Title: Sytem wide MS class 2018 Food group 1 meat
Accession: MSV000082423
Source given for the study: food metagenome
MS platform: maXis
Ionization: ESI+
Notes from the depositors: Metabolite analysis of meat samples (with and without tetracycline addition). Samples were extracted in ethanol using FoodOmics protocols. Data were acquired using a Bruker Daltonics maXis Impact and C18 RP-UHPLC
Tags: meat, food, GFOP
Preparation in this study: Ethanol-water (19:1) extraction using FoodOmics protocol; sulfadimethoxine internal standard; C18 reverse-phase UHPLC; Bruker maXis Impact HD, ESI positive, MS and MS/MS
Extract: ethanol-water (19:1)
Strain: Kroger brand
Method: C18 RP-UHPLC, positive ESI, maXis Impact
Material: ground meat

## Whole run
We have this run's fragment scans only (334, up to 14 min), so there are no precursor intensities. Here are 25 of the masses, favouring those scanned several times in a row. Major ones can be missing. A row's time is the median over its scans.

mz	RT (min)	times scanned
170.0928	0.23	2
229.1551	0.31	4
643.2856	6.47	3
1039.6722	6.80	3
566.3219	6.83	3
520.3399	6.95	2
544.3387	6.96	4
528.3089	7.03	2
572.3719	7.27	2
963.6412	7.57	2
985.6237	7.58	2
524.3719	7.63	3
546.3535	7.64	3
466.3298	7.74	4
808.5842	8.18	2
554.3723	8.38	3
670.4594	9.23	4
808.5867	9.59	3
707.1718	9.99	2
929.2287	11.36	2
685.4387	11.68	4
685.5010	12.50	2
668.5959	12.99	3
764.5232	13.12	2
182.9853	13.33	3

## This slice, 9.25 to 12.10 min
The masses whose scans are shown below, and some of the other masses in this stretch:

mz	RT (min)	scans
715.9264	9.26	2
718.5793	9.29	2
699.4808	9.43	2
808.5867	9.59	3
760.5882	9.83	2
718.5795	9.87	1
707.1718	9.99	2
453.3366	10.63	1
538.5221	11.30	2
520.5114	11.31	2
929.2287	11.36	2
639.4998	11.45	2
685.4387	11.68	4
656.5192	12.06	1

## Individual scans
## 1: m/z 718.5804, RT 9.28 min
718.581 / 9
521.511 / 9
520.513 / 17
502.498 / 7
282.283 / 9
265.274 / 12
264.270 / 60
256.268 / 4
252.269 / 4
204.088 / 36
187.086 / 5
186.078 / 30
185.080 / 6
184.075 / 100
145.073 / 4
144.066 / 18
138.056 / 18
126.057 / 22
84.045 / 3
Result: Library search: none. Formula: undetermined. By mass alone: 144.066 C6H10NO3+, 138.056 C7H8NO2+, 126.057 C6H8NO2+.

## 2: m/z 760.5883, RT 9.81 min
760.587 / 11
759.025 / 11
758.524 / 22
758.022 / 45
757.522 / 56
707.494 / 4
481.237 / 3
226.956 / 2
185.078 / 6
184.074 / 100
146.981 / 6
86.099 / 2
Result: Lipid PC 34:1 (C42H82NO8P, [M+H]+); chains and positions are not fixed. Some main peaks are unassigned, so the spectrum may be mixed.

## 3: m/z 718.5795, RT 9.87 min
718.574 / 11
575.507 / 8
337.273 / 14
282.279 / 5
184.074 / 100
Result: Tentatively the lipid PC O-32:1 (C40H80NO7P, [M+H]+). This scan alone may not settle the call. Confidence 0.62.
Fragment ions:
  718.574: C40H81NO7P+ (precursor)
  575.507: C37H67O4+
  184.074: C5H15NO4P+

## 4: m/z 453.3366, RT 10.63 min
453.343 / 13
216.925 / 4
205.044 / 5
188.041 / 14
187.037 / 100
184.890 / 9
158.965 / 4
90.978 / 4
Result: Tentative composition C28H46NaO3+. Confidence 0.58.
Candidates for C28H46O3 [M+Na]+, with the chance of each:
  Cc1c(O)cc2c(c1C=O)OC(C)(CCCC(C)CCCC(C)CCCC(C)C)CC2, p=0.11
  Cc1cc(O)c(C=O)c2c1OC(C)(CCCC(C)CCCC(C)CCCC(C)C)CC2, p=0.10
  CC(=O)c1c(O)ccc2c1OC(C)(CCCC(C)CCCC(C)CCCC(C)C)CC2, p=0.06
  CC(=O)c1cc2c(cc1O)OC(C)(CCCC(C)CCCC(C)CCCC(C)C)CC2, p=0.04
  other, p=0.69
Fragment ions:
  187.037: C9H8NaO3+

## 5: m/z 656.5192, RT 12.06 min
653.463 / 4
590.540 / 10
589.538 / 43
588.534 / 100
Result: Reads as inorganic or metal-containing ion. Confidence 0.80.

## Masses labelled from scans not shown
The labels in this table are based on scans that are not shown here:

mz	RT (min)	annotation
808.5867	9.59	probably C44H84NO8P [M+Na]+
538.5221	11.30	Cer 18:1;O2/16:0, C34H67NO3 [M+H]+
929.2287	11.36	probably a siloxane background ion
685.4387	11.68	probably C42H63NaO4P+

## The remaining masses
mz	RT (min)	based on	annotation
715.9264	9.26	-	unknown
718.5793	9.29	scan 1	unknown
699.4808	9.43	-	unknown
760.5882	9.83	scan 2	likely PC 34:1, C42H82NO8P [M+H]+ (the spectrum may be mixed)
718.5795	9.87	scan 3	tentatively PC O-32:1, C40H80NO7P [M+H]+
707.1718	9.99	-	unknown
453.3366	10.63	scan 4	tentatively C28H46NaO3+
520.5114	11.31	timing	probably [M+H-H2O]+ of the molecule that gives 538.5221 (Cer 18:1;O2/16:0)
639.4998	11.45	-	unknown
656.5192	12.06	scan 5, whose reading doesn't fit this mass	unknown

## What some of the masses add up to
- At 11.30 min, 2 masses probably come from one molecule, Cer 18:1;O2/16:0 (C34H67NO3): 538.5221 [M+H]+ and 520.5114 [M+H-H2O]+.